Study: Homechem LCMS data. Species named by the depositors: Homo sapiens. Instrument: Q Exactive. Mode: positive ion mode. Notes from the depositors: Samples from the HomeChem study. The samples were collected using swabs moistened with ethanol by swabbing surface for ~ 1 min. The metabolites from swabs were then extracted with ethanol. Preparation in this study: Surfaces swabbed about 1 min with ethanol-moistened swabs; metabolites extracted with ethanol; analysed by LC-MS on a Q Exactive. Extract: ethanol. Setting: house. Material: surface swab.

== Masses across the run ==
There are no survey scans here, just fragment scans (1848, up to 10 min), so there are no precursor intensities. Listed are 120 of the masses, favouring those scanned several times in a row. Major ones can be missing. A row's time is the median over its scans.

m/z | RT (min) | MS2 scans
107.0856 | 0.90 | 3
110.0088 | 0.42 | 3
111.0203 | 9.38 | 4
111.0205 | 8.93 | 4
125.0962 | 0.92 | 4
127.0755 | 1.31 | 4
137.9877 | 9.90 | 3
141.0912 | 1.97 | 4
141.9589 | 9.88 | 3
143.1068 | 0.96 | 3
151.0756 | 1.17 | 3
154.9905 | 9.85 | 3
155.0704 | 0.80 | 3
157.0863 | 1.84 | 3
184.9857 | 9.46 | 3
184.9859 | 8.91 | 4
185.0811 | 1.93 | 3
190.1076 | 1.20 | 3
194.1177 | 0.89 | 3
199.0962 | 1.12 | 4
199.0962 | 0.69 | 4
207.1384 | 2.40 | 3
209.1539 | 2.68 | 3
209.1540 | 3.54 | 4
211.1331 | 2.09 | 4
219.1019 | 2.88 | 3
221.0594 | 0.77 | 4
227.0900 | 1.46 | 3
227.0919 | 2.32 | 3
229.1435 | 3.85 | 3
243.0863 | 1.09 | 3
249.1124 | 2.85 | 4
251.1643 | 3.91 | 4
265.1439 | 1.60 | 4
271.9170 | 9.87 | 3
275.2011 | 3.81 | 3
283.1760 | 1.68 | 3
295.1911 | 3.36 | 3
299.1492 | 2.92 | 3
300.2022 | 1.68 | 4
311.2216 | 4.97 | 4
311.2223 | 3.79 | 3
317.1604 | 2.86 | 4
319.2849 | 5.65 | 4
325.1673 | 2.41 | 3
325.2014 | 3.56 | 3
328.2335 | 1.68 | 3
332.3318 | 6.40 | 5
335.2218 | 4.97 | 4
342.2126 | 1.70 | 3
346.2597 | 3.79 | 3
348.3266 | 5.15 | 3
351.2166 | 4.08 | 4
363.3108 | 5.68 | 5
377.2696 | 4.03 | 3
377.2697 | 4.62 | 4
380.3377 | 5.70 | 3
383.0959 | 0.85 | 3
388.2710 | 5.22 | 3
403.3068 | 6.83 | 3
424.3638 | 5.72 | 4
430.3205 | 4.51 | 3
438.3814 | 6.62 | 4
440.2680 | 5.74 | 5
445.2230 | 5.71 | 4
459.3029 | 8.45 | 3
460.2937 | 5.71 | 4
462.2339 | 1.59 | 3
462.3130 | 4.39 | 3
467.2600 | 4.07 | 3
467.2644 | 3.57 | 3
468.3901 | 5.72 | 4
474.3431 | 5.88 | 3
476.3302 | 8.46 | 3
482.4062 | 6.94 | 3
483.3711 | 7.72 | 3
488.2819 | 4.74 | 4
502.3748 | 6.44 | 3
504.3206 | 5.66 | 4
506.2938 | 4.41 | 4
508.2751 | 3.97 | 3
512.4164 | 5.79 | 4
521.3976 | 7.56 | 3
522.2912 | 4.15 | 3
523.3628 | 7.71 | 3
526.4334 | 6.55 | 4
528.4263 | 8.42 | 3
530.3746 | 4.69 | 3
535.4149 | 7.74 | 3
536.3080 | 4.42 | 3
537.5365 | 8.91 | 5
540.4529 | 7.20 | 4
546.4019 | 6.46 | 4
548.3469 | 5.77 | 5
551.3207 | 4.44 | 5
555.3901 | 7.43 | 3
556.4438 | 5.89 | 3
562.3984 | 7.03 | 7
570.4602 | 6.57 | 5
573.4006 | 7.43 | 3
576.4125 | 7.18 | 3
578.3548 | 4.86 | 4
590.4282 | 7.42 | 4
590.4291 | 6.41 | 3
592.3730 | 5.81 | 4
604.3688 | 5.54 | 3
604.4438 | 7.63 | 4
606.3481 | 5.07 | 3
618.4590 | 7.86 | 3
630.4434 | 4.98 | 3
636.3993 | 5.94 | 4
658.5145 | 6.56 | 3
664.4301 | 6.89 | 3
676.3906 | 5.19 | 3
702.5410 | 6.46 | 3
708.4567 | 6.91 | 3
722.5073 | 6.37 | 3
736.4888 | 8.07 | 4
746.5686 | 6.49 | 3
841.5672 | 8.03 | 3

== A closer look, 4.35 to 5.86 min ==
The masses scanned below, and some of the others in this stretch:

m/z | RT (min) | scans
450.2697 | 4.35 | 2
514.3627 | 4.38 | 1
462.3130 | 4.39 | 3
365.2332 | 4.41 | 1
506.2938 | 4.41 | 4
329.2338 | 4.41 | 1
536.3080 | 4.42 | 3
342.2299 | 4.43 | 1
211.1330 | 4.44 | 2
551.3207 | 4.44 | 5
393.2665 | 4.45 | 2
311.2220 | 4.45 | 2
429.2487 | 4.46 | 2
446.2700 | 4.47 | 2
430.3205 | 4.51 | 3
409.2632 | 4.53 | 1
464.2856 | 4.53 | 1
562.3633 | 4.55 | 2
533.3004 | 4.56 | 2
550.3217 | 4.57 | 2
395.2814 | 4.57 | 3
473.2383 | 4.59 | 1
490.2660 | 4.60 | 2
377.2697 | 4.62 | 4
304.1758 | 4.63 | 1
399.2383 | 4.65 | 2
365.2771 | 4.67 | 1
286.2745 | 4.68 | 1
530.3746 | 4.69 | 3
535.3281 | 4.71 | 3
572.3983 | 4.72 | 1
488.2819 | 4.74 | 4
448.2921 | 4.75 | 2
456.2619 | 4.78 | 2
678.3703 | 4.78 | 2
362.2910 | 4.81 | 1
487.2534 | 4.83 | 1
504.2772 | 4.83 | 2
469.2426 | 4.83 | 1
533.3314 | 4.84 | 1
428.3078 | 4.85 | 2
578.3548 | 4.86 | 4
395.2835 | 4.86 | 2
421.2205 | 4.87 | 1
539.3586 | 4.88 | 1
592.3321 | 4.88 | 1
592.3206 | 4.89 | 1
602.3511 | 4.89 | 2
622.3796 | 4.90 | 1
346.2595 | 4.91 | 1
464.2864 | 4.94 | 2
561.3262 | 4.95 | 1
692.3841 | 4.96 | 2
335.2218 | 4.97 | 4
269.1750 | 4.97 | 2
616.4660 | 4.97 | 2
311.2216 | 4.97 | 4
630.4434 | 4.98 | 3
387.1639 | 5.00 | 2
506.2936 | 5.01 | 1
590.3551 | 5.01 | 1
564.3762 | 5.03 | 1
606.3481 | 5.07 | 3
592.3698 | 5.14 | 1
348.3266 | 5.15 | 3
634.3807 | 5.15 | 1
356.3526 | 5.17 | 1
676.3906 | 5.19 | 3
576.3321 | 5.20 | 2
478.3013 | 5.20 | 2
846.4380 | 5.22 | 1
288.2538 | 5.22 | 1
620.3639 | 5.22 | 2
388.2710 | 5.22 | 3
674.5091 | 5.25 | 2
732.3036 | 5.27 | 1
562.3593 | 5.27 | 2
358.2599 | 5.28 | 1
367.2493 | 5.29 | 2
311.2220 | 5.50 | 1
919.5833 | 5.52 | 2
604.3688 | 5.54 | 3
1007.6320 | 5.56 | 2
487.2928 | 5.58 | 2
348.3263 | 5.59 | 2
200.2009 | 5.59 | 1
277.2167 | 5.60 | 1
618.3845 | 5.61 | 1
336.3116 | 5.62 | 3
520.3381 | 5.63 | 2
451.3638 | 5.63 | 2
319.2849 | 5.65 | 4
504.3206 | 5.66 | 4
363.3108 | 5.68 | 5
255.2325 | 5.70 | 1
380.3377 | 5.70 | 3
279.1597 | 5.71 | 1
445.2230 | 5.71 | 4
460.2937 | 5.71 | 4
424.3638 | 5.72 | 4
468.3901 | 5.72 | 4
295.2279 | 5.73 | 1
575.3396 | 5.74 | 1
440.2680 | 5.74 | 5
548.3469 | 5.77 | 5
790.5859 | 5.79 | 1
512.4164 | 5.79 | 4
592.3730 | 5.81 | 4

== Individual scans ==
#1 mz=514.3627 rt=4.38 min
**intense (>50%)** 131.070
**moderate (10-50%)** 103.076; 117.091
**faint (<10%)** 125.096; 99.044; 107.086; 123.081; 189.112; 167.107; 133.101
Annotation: Likely formula C24H48O10 ([M+NH4]+, ion C24H52NO10+).
Candidates for C24H48O10 [M+NH4]+, with the chance of each:
- CC(O)COC(C)COC(C)COC(C)COC(C)COC(C)COC(C)COC(C)C(=O)O (in silico), p=0.12
- CC(O)COC(C)COC(C)COC(C)C(=O)OC(C)COC(C)COC(C)COC(C)CO, p=0.07
- CC(O)COC(C)COC(C)COC(C)COC(C)COC(C)COC(C)COCCC(=O)O, p=0.05
- other, p=0.76
Assigned peaks:
- m/z 189.112 C9H17O4+
- m/z 167.107 C10H15O2+
- m/z 131.070 C6H11O3+
- m/z 125.096 C8H13O+
- m/z 123.081 C8H11O+
- m/z 117.091 C6H13O2+
- m/z 107.086 C8H11+
- m/z 103.076 C5H11O2+
- m/z 99.044 C5H7O2+

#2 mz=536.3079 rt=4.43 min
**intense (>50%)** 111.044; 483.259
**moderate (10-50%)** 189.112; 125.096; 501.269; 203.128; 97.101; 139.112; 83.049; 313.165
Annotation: Likely formula C25H42O11 ([M+NH4]+, ion C25H46NO11+).
Assigned peaks:
- m/z 501.269 C25H41O10+ loss of H2O + NH3
- m/z 483.259 C25H39O9+ loss of 2 H2O + NH3
- m/z 313.165 C16H25O6+
- m/z 203.128 C10H19O4+
- m/z 189.112 C9H17O4+
- m/z 139.112 C9H15O+
- m/z 125.096 C8H13O+
- m/z 111.044 C6H7O2+
- m/z 97.101 C7H13+
- m/z 83.049 C5H7O+

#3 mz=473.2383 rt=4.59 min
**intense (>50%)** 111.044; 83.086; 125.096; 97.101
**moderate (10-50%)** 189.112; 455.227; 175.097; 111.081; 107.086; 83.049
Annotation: Tentative composition C23H37O10+.
Assigned peaks:
- m/z 455.227 C23H35O9+ loss of H2O
- m/z 189.112 C9H17O4+
- m/z 175.097 C8H15O4+
- m/z 125.096 C8H13O+
- m/z 111.081 C7H11O+
- m/z 111.044 C6H7O2+
- m/z 107.086 C8H11+
- m/z 97.101 C7H13+
- m/z 83.086 C6H11+
- m/z 83.049 C5H7O+

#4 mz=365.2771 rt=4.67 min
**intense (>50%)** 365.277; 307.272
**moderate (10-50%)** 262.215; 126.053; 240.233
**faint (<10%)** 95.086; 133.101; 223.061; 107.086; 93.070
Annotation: [M+Na]+ of C19H38N2O3; probably Lauramidopropyl betaine, CCCCCCCCCCCC(=O)NCCC[N+](C)(C)CC(=O)[O-] or a near isomer.
Assigned peaks:
- m/z 365.277 C19H38N2NaO3+ precursor
- m/z 307.272 C17H36N2NaO+ loss of C2H2O2
- m/z 262.215 C15H29NNaO+
- m/z 240.233 C15H30NO+
- m/z 133.101 C10H13+
- m/z 126.053 C4H9NNaO2+
- m/z 107.086 C8H11+
- m/z 95.086 C7H11+
- m/z 93.070 C7H9+

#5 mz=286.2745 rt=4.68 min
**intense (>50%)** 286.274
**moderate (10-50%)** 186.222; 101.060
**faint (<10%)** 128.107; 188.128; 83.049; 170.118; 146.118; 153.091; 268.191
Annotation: Likely formula C17H36NO2 ([M]+, ion C17H36NO2+). Class: Fatty Acyls.
Candidates for C17H36NO2 [M]+, with the chance of each:
- CCCCCCCCCC[N+](C)(C)CCCCC(=O)O (in silico), p=0.19
- other, p=0.81
Assigned peaks:
- m/z 286.274 C17H36NO2+ precursor
- m/z 186.222 C12H28N+
- m/z 146.118 C7H16NO2+
- m/z 128.107 C7H14NO+
- m/z 101.060 C5H9O2+
- m/z 83.049 C5H7O+

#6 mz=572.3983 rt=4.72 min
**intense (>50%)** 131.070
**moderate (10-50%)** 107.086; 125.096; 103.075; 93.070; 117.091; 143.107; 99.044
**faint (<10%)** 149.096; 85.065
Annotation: Tentative composition C27H58NO11+. A better scan would help confirm this.
Assigned peaks:
- m/z 149.096 C10H13O+
- m/z 143.107 C8H15O2+
- m/z 131.070 C6H11O3+
- m/z 125.096 C8H13O+
- m/z 117.091 C6H13O2+
- m/z 107.086 C8H11+
- m/z 103.075 C5H11O2+
- m/z 99.044 C5H7O2+
- m/z 93.070 C7H9+
- m/z 85.065 C5H9O+

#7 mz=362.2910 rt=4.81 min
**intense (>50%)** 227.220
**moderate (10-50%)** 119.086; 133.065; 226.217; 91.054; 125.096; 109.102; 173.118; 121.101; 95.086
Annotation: Tentative composition C19H40NO5+. A better scan would help confirm this.
Assigned peaks:
- m/z 226.217 C14H28NO+
- m/z 173.118 C9H17O3+
- m/z 133.065 C9H9O+
- m/z 125.096 C8H13O+
- m/z 121.101 C9H13+
- m/z 119.086 C9H11+
- m/z 109.102 C8H13+
- m/z 95.086 C7H11+
- m/z 91.054 C7H7+

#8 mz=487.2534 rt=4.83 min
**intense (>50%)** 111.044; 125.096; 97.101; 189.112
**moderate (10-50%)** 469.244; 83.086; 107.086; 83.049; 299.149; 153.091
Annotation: Tentative composition C24H39O10+.
Candidates for C24H38O10 [M+H]+, with the chance of each:
- O=C(O)CCCCCCCC(=O)OC1COC2C(OC(=O)CCCCCCCC(=O)O)COC12 (in silico), p=0.18
- other, p=0.82
Assigned peaks:
- m/z 469.244 C24H37O9+ loss of H2O
- m/z 299.149 C15H23O6+
- m/z 189.112 C9H17O4+
- m/z 153.091 C9H13O2+
- m/z 125.096 C8H13O+
- m/z 111.044 C6H7O2+
- m/z 107.086 C8H11+
- m/z 97.101 C7H13+
- m/z 83.086 C6H11+
- m/z 83.049 C5H7O+

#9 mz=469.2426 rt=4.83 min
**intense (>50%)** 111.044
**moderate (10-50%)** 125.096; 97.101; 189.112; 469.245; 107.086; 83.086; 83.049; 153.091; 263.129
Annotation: Likely formula C22H38O9 ([M+Na]+, ion C22H38NaO9+). A better scan would help confirm this.
Assigned peaks:
- m/z 469.245 C22H38NaO9+ precursor
- m/z 189.112 C9H17O4+
- m/z 153.091 C9H13O2+
- m/z 125.096 C8H13O+
- m/z 111.044 C6H7O2+
- m/z 107.086 C8H11+
- m/z 97.101 C7H13+
- m/z 83.086 C6H11+
- m/z 83.049 C5H7O+

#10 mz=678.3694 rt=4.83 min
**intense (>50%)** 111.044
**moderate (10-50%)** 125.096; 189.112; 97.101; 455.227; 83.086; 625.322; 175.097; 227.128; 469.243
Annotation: Tentative composition C32H56NO14+.
Assigned peaks:
- m/z 625.322 C32H49O12+ loss of 2 H2O + NH3
- m/z 469.243 C24H37O9+
- m/z 455.227 C23H35O9+
- m/z 227.128 C12H19O4+
- m/z 189.112 C9H17O4+
- m/z 175.097 C8H15O4+
- m/z 125.096 C8H13O+
- m/z 111.044 C6H7O2+
- m/z 97.101 C7H13+
- m/z 83.086 C6H11+

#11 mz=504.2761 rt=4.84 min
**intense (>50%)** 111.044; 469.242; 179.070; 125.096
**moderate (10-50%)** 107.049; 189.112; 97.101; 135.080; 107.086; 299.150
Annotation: By mass alone: 135.080 C9H11O+, 125.096 C8H13O+, 111.044 C6H7O2+, 107.086 C8H11+, 107.049 C7H7O+, 97.101 C7H13+. No formula scored well. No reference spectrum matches.

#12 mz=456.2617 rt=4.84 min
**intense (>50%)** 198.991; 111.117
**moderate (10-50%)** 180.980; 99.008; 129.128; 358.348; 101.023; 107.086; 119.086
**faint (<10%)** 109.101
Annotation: Tentative composition C20H42NO8S+.
Assigned peaks:
- m/z 198.991 C4H7O7S+
- m/z 180.980 C4H5O6S+
- m/z 129.128 C8H17O+
- m/z 119.086 C9H11+
- m/z 111.117 C8H15+
- m/z 109.101 C8H13+
- m/z 107.086 C8H11+
- m/z 101.023 C4H5O3+
- m/z 99.008 C4H3O3+

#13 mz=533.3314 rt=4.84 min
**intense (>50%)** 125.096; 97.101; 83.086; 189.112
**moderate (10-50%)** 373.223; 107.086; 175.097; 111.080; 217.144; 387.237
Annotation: Tentative composition C27H49O10+.
Assigned peaks:
- m/z 387.237 C20H35O7+
- m/z 373.223 C19H33O7+
- m/z 217.144 C11H21O4+
- m/z 189.112 C9H17O4+
- m/z 175.097 C8H15O4+
- m/z 125.096 C8H13O+
- m/z 111.080 C7H11O+
- m/z 107.086 C8H11+
- m/z 97.101 C7H13+
- m/z 83.086 C6H11+

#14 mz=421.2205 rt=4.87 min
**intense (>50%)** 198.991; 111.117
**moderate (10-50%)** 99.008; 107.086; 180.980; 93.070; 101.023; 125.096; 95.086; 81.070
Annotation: By mass alone: 125.096 C8H13O+, 111.117 C8H15+, 107.086 C8H11+, 101.023 C4H5O3+, 99.008 C4H3O3+, 95.086 C7H11+, 93.070 C7H9+, 81.070 C6H9+. No formula scored well. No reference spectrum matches.

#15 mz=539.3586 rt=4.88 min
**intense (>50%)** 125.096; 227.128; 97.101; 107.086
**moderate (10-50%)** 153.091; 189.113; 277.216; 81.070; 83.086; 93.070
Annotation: Tentative composition C30H51O8+.
Assigned peaks:
- m/z 277.216 C18H29O2+
- m/z 227.128 C12H19O4+
- m/z 189.113 C9H17O4+
- m/z 153.091 C9H13O2+
- m/z 125.096 C8H13O+
- m/z 107.086 C8H11+
- m/z 97.101 C7H13+
- m/z 93.070 C7H9+
- m/z 83.086 C6H11+
- m/z 81.070 C6H9+

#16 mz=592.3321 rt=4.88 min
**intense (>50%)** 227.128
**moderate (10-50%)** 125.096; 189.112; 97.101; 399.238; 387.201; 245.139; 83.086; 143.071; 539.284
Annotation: Tentative composition C28H50NO12+.
Assigned peaks:
- m/z 539.284 C28H43O10+ loss of 2 H2O + NH3
- m/z 399.238 C21H35O7+
- m/z 387.201 C19H31O8+
- m/z 245.139 C12H21O5+
- m/z 227.128 C12H19O4+
- m/z 189.112 C9H17O4+
- m/z 143.071 C7H11O3+
- m/z 125.096 C8H13O+
- m/z 97.101 C7H13+
- m/z 83.086 C6H11+

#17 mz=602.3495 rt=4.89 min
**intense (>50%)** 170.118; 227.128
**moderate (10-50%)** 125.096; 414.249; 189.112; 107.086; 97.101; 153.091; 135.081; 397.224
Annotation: By mass alone: 170.118 C9H16NO2+, 135.081 C9H11O+, 125.096 C8H13O+, 107.086 C8H11+, 97.101 C7H13+. No formula scored well. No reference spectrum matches.

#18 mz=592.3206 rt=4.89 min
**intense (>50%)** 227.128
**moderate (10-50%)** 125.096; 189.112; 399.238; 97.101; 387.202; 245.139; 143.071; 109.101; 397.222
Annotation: By mass alone: 143.071 C7H11O3+, 125.096 C8H13O+, 109.101 C8H13+, 97.101 C7H13+. No formula scored well. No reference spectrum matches.

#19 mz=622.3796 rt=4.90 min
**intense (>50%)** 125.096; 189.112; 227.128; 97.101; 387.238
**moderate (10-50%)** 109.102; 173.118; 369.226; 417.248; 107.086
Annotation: Likely formula C30H52O12 ([M+NH4]+, ion C30H56NO12+).
Assigned peaks:
- m/z 417.248 C21H37O8+
- m/z 387.238 C20H35O7+
- m/z 369.226 C20H33O6+
- m/z 227.128 C12H19O4+
- m/z 189.112 C9H17O4+
- m/z 173.118 C9H17O3+
- m/z 125.096 C8H13O+
- m/z 109.102 C8H13+
- m/z 107.086 C8H11+
- m/z 97.101 C7H13+

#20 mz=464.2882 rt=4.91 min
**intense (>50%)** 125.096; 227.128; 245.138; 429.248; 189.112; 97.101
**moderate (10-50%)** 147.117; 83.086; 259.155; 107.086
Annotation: Tentative composition C22H42NO9+.
Assigned peaks:
- m/z 429.248 C22H37O8+ loss of H2O + NH3
- m/z 259.155 C13H23O5+
- m/z 245.138 C12H21O5+
- m/z 227.128 C12H19O4+
- m/z 189.112 C9H17O4+
- m/z 147.117 C11H15+
- m/z 125.096 C8H13O+
- m/z 107.086 C8H11+
- m/z 97.101 C7H13+
- m/z 83.086 C6H11+

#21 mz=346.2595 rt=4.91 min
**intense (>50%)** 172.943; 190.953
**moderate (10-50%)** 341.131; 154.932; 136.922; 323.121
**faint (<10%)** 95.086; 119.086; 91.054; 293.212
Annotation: Composition C18H36NO5+; not identified further. A better scan would help confirm this. Some main peaks are unassigned, so the spectrum may be mixed.

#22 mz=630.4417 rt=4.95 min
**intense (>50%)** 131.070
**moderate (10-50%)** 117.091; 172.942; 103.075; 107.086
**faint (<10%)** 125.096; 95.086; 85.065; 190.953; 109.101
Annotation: Likely formula C30H60O12 ([M+NH4]+, ion C30H64NO12+).
Assigned peaks:
- m/z 131.070 C6H11O3+
- m/z 125.096 C8H13O+
- m/z 117.091 C6H13O2+
- m/z 109.101 C8H13+
- m/z 107.086 C8H11+
- m/z 103.075 C5H11O2+
- m/z 95.086 C7H11+
- m/z 85.065 C5H9O+

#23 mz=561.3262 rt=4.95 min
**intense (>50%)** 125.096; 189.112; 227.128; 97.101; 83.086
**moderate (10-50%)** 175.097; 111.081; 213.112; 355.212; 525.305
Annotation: Tentative composition C28H49O11+.
Assigned peaks:
- m/z 525.305 C28H45O9+ loss of 2 H2O
- m/z 355.212 C19H31O6+
- m/z 227.128 C12H19O4+
- m/z 213.112 C11H17O4+
- m/z 189.112 C9H17O4+
- m/z 175.097 C8H15O4+
- m/z 125.096 C8H13O+
- m/z 111.081 C7H11O+
- m/z 97.101 C7H13+
- m/z 83.086 C6H11+

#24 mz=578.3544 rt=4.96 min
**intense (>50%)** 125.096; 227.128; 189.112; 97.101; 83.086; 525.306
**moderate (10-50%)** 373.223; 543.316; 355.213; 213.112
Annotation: Tentative composition C28H52NO11+.
Assigned peaks:
- m/z 543.316 C28H47O10+ loss of H2O + NH3
- m/z 525.306 C28H45O9+ loss of 2 H2O + NH3
- m/z 373.223 C19H33O7+
- m/z 355.213 C19H31O6+
- m/z 227.128 C12H19O4+
- m/z 213.112 C11H17O4+
- m/z 189.112 C9H17O4+
- m/z 125.096 C8H13O+
- m/z 97.101 C7H13+
- m/z 83.086 C6H11+

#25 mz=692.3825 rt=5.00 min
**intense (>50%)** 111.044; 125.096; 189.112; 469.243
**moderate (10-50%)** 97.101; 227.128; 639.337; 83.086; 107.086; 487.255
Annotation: Tentative composition C33H58NO14+.
Assigned peaks:
- m/z 639.337 C33H51O12+ loss of 2 H2O + NH3
- m/z 487.255 C24H39O10+
- m/z 469.243 C24H37O9+
- m/z 227.128 C12H19O4+
- m/z 189.112 C9H17O4+
- m/z 125.096 C8H13O+
- m/z 111.044 C6H7O2+
- m/z 107.086 C8H11+
- m/z 97.101 C7H13+
- m/z 83.086 C6H11+

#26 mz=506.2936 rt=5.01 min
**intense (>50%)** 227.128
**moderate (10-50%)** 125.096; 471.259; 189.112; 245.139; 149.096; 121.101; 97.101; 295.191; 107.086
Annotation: Ranked ion formulas (unconfirmed): C28H44NO5S+, score 0.59. If C28H44NO5S+: assigned product ions: 471.259 C28H39O4S+, 295.191 C17H27O4+, 245.139 C12H21O5+, 227.128 C12H19O4+, 189.112 C9H17O4+, 149.096 C10H13O+, 125.096 C8H13O+, 121.101 C9H13+, 107.086 C8H11+, 97.101 C7H13+. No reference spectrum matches.

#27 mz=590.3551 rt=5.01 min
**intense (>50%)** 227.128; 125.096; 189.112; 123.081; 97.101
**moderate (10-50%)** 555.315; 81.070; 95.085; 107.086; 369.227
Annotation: Tentative composition C29H52NO11+.
Assigned peaks:
- m/z 555.315 C29H47O10+ loss of H2O + NH3
- m/z 369.227 C20H33O6+
- m/z 227.128 C12H19O4+
- m/z 189.112 C9H17O4+
- m/z 125.096 C8H13O+
- m/z 123.081 C8H11O+
- m/z 107.086 C8H11+
- m/z 97.101 C7H13+
- m/z 95.085 C7H11+
- m/z 81.070 C6H9+

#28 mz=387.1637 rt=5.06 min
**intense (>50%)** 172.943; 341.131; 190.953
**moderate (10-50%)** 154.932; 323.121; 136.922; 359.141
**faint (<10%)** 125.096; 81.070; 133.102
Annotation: By mass alone: 133.102 C10H13+, 125.096 C8H13O+, 81.070 C6H9+. No formula scored well. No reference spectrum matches.

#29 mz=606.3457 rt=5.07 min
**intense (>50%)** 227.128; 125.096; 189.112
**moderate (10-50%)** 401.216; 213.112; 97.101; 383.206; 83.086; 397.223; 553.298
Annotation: Tentative composition C29H52NO12+.
Assigned peaks:
- m/z 401.216 C20H33O8+
- m/z 397.223 C21H33O7+
- m/z 383.206 C20H31O7+
- m/z 227.128 C12H19O4+
- m/z 213.112 C11H17O4+
- m/z 189.112 C9H17O4+
- m/z 125.096 C8H13O+
- m/z 97.101 C7H13+
- m/z 83.086 C6H11+

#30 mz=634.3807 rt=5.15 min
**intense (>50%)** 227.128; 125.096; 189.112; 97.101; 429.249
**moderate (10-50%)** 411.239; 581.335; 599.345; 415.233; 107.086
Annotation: Likely formula C31H52O12 ([M+NH4]+, ion C31H56NO12+).
Assigned peaks:
- m/z 599.345 C31H51O11+ loss of H2O + NH3
- m/z 581.335 C31H49O10+ loss of 2 H2O + NH3
- m/z 429.249 C22H37O8+
- m/z 415.233 C21H35O8+
- m/z 411.239 C22H35O7+
- m/z 227.128 C12H19O4+
- m/z 189.112 C9H17O4+
- m/z 125.096 C8H13O+
- m/z 107.086 C8H11+
- m/z 97.101 C7H13+

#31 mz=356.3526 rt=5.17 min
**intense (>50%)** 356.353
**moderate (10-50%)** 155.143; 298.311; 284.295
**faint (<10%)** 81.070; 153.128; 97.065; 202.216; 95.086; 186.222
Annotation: Tentative composition C22H46NO2+.
Assigned peaks:
- m/z 356.353 C22H46NO2+ precursor
- m/z 298.311 C19H40NO+ loss of C3H6O
- m/z 284.295 C18H38NO+ loss of C4H8O
- m/z 202.216 C12H28NO+
- m/z 186.222 C12H28N+
- m/z 155.143 C10H19O+
- m/z 153.128 C10H17O+
- m/z 97.065 C6H9O+
- m/z 95.086 C7H11+
- m/z 81.070 C6H9+

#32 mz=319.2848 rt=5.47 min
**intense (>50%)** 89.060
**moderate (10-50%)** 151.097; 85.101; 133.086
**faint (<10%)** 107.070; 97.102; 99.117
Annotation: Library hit: Triethylene Glycol Monododecyl Ether; C18H38O4; [M+H]+; CCCCCCCCCCCCOCCOCCOCCO. Chain, branch and double-bond positions are not determined.
Assigned peaks:
- m/z 151.097 C6H15O4+
- m/z 107.070 C4H11O3+
- m/z 99.117 C7H15+
- m/z 97.102 C7H13+
- m/z 85.101 C6H13+

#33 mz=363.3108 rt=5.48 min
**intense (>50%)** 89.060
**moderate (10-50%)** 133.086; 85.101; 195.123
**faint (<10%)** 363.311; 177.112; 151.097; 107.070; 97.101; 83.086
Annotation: Composition C20H43O5+; not identified further. Class: Organooxygen compounds.
Assigned peaks:
- m/z 363.311 C20H43O5+ precursor
- m/z 195.123 C8H19O5+
- m/z 151.097 C6H15O4+
- m/z 85.101 C6H13+

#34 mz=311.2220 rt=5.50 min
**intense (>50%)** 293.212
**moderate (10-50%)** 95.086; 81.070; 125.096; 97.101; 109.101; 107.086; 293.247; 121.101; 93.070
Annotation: Composition C18H31O4+; not identified further.
Assigned peaks:
- m/z 293.212 C18H29O3+ loss of H2O
- m/z 125.096 C8H13O+
- m/z 121.101 C9H13+
- m/z 109.101 C8H13+
- m/z 107.086 C8H11+
- m/z 97.101 C7H13+
- m/z 95.086 C7H11+
- m/z 93.070 C7H9+
- m/z 81.070 C6H9+

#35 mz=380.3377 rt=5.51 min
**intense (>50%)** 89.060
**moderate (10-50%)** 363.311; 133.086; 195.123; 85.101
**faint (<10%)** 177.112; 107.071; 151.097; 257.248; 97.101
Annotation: [M+NH4]+ of C20H42O5; probably 3,6,9,12-Tetraoxatetracosan-1-ol, CCCCCCCCCCCCOCCOCCOCCOCCO or a near isomer. Class: Organooxygen compounds.
Assigned peaks:
- m/z 363.311 C20H43O5+ loss of NH3
- m/z 195.123 C8H19O5+
- m/z 151.097 C6H15O4+
- m/z 107.071 C4H11O3+
- m/z 85.101 C6H13+

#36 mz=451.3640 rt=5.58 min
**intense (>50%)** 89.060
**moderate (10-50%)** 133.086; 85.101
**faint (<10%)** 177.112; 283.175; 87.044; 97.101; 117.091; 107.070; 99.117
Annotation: Likely formula C24H50O7 ([M+H]+, ion C24H51O7+). Class: Organooxygen compounds.
Assigned peaks:
- m/z 85.101 C6H13+

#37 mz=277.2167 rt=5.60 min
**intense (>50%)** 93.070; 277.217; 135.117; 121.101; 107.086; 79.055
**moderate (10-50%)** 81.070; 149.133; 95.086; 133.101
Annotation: Composition C18H29O2+; not identified further.
Assigned peaks:
- m/z 277.217 C18H29O2+ precursor
- m/z 149.133 C11H17+
- m/z 135.117 C10H15+
- m/z 133.101 C10H13+
- m/z 121.101 C9H13+
- m/z 107.086 C8H11+
- m/z 95.086 C7H11+
- m/z 93.070 C7H9+
- m/z 81.070 C6H9+
- m/z 79.055 C6H7+

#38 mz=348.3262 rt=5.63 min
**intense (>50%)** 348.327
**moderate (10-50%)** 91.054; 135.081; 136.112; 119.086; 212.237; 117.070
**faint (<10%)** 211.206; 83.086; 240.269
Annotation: Composition C23H42NO+; not identified further. Class: Benzene and substituted derivatives.
Candidates for C23H42NO [M]+, with the chance of each:
- CCCCCCCCCCCC[N+](C)(C)C(C)C(O)c1ccccc1, p=0.18
- other, p=0.82
Assigned peaks:
- m/z 348.327 C23H42NO+ precursor
- m/z 240.269 C16H34N+
- m/z 212.237 C14H30N+
- m/z 211.206 C14H27O+
- m/z 136.112 C9H14N+
- m/z 135.081 C9H11O+
- m/z 119.086 C9H11+
- m/z 117.070 C9H9+
- m/z 91.054 C7H7+
- m/z 83.086 C6H11+

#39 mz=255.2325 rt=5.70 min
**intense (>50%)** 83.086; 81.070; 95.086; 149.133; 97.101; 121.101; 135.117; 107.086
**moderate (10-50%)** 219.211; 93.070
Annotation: Composition C16H31O2+; not identified further. Class: Fatty Acyls.
Assigned peaks:
- m/z 219.211 C16H27+ loss of 2 H2O
- m/z 135.117 C10H15+
- m/z 121.101 C9H13+
- m/z 107.086 C8H11+
- m/z 97.101 C7H13+
- m/z 95.086 C7H11+
- m/z 93.070 C7H9+
- m/z 83.086 C6H11+
- m/z 81.070 C6H9+

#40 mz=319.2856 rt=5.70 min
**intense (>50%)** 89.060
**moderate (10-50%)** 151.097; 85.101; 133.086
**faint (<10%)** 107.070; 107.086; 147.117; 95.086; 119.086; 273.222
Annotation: Level 3: C18H38O4 | [M+H]+ | Triethylene Glycol Monododecyl Ether or isomer | CCCCCCCCCCCCOCCOCCOCCO The spectrum does not place double bonds or branches.
Assigned peaks:
- m/z 151.097 C6H15O4+
- m/z 107.070 C4H11O3+
- m/z 85.101 C6H13+

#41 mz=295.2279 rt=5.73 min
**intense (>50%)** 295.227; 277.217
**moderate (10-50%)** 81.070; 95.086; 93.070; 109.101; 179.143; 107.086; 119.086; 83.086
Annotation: Composition C18H31O3+; not identified further.
Assigned peaks:
- m/z 295.227 C18H31O3+ precursor
- m/z 277.217 C18H29O2+ loss of H2O
- m/z 179.143 C12H19O+
- m/z 119.086 C9H11+
- m/z 109.101 C8H13+
- m/z 107.086 C8H11+
- m/z 95.086 C7H11+
- m/z 93.070 C7H9+
- m/z 83.086 C6H11+
- m/z 81.070 C6H9+

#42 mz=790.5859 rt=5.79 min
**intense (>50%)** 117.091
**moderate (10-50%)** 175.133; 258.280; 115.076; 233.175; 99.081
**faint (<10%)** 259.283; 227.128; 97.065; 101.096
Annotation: Composition C39H84NO14+; not identified further. Class: Organooxygen compounds.
Assigned peaks:
- m/z 258.280 C16H36NO+
- m/z 233.175 C12H25O4+
- m/z 227.128 C12H19O4+
- m/z 175.133 C9H19O3+
- m/z 117.091 C6H13O2+
- m/z 115.076 C6H11O2+
- m/z 101.096 C6H13O+
- m/z 99.081 C6H11O+
- m/z 97.065 C6H9O+

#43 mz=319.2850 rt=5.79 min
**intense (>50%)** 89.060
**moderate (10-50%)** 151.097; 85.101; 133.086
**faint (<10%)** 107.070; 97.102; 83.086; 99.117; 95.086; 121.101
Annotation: C18H38O4, [M+H]+: Triethylene Glycol Monododecyl Ether or an isomer (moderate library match). CCCCCCCCCCCCOCCOCCOCCO The spectrum does not place double bonds or branches.
Assigned peaks:
- m/z 151.097 C6H15O4+
- m/z 107.070 C4H11O3+
- m/z 99.117 C7H15+
- m/z 97.102 C7H13+
- m/z 85.101 C6H13+

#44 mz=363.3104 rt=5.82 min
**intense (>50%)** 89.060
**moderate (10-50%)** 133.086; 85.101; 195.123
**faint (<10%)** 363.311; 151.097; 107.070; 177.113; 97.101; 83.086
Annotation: This mass peaks at the same time as that of scan 35, and together they fit one molecule, C20H42O5, as [M+NH4]+ there and [M+H]+ here. The ion is then C20H43O5+.
Assigned peaks:
- m/z 363.311 C20H43O5+ precursor
- m/z 195.123 C8H19O5+
- m/z 151.097 C6H15O4+
- m/z 107.070 C4H11O3+
- m/z 85.101 C6H13+

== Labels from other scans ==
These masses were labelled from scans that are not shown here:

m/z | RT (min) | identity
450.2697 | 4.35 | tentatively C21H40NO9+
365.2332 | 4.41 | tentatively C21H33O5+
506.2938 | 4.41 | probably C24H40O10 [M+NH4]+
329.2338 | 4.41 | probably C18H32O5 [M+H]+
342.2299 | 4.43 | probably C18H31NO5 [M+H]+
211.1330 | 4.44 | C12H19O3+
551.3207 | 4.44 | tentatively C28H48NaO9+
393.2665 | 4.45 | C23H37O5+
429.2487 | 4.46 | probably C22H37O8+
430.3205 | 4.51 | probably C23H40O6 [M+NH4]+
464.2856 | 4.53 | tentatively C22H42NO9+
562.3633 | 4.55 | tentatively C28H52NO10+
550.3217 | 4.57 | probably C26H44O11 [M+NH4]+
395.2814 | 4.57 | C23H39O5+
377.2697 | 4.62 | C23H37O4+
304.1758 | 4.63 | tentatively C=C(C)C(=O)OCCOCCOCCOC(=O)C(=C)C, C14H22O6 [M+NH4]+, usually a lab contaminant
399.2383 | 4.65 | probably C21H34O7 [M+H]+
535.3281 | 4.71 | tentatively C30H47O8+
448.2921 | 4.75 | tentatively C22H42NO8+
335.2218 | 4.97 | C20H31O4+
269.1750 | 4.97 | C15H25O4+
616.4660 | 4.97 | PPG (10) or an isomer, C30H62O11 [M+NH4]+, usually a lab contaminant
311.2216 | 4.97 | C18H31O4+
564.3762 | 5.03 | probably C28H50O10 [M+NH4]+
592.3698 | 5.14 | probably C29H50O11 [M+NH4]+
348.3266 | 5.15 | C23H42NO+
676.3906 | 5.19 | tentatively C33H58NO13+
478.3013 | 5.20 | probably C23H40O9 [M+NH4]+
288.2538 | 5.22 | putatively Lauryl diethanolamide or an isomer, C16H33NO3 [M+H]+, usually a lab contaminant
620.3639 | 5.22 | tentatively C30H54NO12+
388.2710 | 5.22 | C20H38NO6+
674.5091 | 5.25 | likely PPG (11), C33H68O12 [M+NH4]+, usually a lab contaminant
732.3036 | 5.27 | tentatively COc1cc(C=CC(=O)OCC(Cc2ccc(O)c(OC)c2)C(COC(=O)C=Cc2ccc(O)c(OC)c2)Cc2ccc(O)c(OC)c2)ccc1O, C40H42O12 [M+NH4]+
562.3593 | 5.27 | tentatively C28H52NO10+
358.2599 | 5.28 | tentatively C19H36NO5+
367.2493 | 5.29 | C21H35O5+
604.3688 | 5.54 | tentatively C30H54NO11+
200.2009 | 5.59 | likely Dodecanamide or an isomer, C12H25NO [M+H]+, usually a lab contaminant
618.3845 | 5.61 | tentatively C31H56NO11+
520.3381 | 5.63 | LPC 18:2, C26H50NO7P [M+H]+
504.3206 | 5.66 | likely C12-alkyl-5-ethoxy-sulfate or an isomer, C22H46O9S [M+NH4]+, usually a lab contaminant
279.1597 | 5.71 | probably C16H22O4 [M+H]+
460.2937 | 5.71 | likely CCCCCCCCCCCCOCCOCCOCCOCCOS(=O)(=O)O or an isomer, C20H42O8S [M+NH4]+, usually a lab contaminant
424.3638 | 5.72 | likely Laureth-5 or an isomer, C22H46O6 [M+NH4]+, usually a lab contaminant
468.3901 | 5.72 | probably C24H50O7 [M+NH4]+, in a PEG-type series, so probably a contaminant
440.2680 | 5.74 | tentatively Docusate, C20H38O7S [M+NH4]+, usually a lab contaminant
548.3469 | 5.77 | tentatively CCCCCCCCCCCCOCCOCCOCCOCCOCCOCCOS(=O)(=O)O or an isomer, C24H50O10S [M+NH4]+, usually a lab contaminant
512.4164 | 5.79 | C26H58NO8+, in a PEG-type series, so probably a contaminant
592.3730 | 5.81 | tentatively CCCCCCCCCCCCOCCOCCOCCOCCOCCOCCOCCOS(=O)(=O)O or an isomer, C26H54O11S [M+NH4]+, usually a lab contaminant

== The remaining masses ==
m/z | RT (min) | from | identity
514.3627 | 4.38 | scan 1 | probably C24H48O10 [M+NH4]+
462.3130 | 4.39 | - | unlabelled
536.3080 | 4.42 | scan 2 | probably C25H42O11 [M+NH4]+
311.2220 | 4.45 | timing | probably [M+H-H2O]+ of the molecule that gives 329.2338 (C18H32O5)
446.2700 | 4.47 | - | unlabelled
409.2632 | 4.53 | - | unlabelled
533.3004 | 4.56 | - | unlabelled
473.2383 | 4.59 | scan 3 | tentatively C23H37O10+
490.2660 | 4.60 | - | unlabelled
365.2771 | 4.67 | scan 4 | likely Lauramidopropyl betaine or an isomer, C19H38N2O3 [M+Na]+, usually a lab contaminant
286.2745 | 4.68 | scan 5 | probably C17H36NO2 [M]+
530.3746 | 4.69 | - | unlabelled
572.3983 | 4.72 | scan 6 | tentatively C27H58NO11+
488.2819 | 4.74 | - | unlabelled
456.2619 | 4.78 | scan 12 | tentatively C20H42NO8S+
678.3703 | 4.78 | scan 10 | tentatively C32H56NO14+
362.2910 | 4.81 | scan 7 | tentatively C19H40NO5+
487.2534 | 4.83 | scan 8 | tentatively C24H39O10+
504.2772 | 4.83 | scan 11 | unlabelled
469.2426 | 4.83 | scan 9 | probably C22H38O9 [M+Na]+
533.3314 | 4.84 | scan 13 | tentatively C27H49O10+
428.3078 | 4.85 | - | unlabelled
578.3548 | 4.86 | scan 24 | tentatively C28H52NO11+
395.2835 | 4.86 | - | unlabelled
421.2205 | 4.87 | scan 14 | unlabelled
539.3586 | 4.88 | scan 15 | tentatively C30H51O8+
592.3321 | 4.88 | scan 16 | tentatively C28H50NO12+
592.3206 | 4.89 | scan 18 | unlabelled
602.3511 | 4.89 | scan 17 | unlabelled
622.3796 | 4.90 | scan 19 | probably C30H52O12 [M+NH4]+
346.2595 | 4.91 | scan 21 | probably C18H36NO5+ (the spectrum may be mixed)
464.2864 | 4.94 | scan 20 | tentatively C22H42NO9+
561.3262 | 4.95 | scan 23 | tentatively C28H49O11+
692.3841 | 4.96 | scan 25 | tentatively C33H58NO14+
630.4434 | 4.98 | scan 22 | probably C30H60O12 [M+NH4]+
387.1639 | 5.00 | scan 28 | unlabelled
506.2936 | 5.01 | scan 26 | unlabelled
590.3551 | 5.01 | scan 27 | tentatively C29H52NO11+
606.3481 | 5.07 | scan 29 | tentatively C29H52NO12+
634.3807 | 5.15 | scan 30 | probably C31H52O12 [M+NH4]+
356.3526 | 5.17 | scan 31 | tentatively C22H46NO2+
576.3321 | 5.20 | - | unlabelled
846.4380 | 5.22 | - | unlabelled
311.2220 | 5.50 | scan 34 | C18H31O4+
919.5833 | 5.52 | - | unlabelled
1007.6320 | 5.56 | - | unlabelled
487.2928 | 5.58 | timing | probably [M+H]+ of the molecule that gives 504.3206 (likely C12-alkyl-5-ethoxy-sulfate or an isomer), usually a lab contaminant
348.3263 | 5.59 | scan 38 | C23H42NO+
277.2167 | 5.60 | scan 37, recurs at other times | C18H29O2+ (perhaps background, or a peak's tail)
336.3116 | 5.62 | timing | probably [M+NH4]+ of the molecule that gives 319.2849 (putatively Triethylene Glycol Monododecyl Ether or an isomer), usually a lab contaminant
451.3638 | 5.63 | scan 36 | probably C24H50O7 [M+H]+, in a PEG-type series, so probably a contaminant
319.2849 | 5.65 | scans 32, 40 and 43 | putatively Triethylene Glycol Monododecyl Ether or an isomer, C18H38O4 [M+H]+, usually a lab contaminant
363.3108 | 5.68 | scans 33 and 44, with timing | probably [M+H]+ of the molecule that gives 380.3377 (likely 3,6,9,12-Tetraoxatetracosan-1-ol or an isomer), usually a lab contaminant
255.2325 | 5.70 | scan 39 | C16H31O2+
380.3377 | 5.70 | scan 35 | likely 3,6,9,12-Tetraoxatetracosan-1-ol or an isomer, C20H42O5 [M+NH4]+, usually a lab contaminant
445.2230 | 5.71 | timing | probably [M+Na]+ of the molecule that gives 440.2680 (tentatively Docusate), usually a lab contaminant
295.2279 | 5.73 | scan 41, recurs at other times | C18H31O3+ (perhaps background, or a peak's tail)
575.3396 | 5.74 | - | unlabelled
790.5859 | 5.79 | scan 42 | C39H84NO14+

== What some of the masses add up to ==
- At 4.41 min, 2 masses probably come from one molecule, C18H32O5: 329.2338 [M+H]+ and 311.2220 [M+H-H2O]+.
- At 5.65 min, 2 masses probably come from one molecule, putatively Triethylene Glycol Monododecyl Ether or an isomer (C18H38O4), usually a lab contaminant: 319.2849 [M+H]+ and 336.3116 [M+NH4]+.
- At 5.66 min, 2 masses probably come from one molecule, likely C12-alkyl-5-ethoxy-sulfate or an isomer (C22H46O9S), usually a lab contaminant: 504.3206 [M+NH4]+ and 487.2928 [M+H]+.
- At 5.70 min, 2 masses probably come from one molecule, likely 3,6,9,12-Tetraoxatetracosan-1-ol or an isomer (C20H42O5), usually a lab contaminant: 380.3377 [M+NH4]+ and 363.3108 [M+H]+.
- At 5.74 min, 2 masses probably come from one molecule, tentatively Docusate (C20H38O7S), usually a lab contaminant: 440.2680 [M+NH4]+ and 445.2230 [M+Na]+.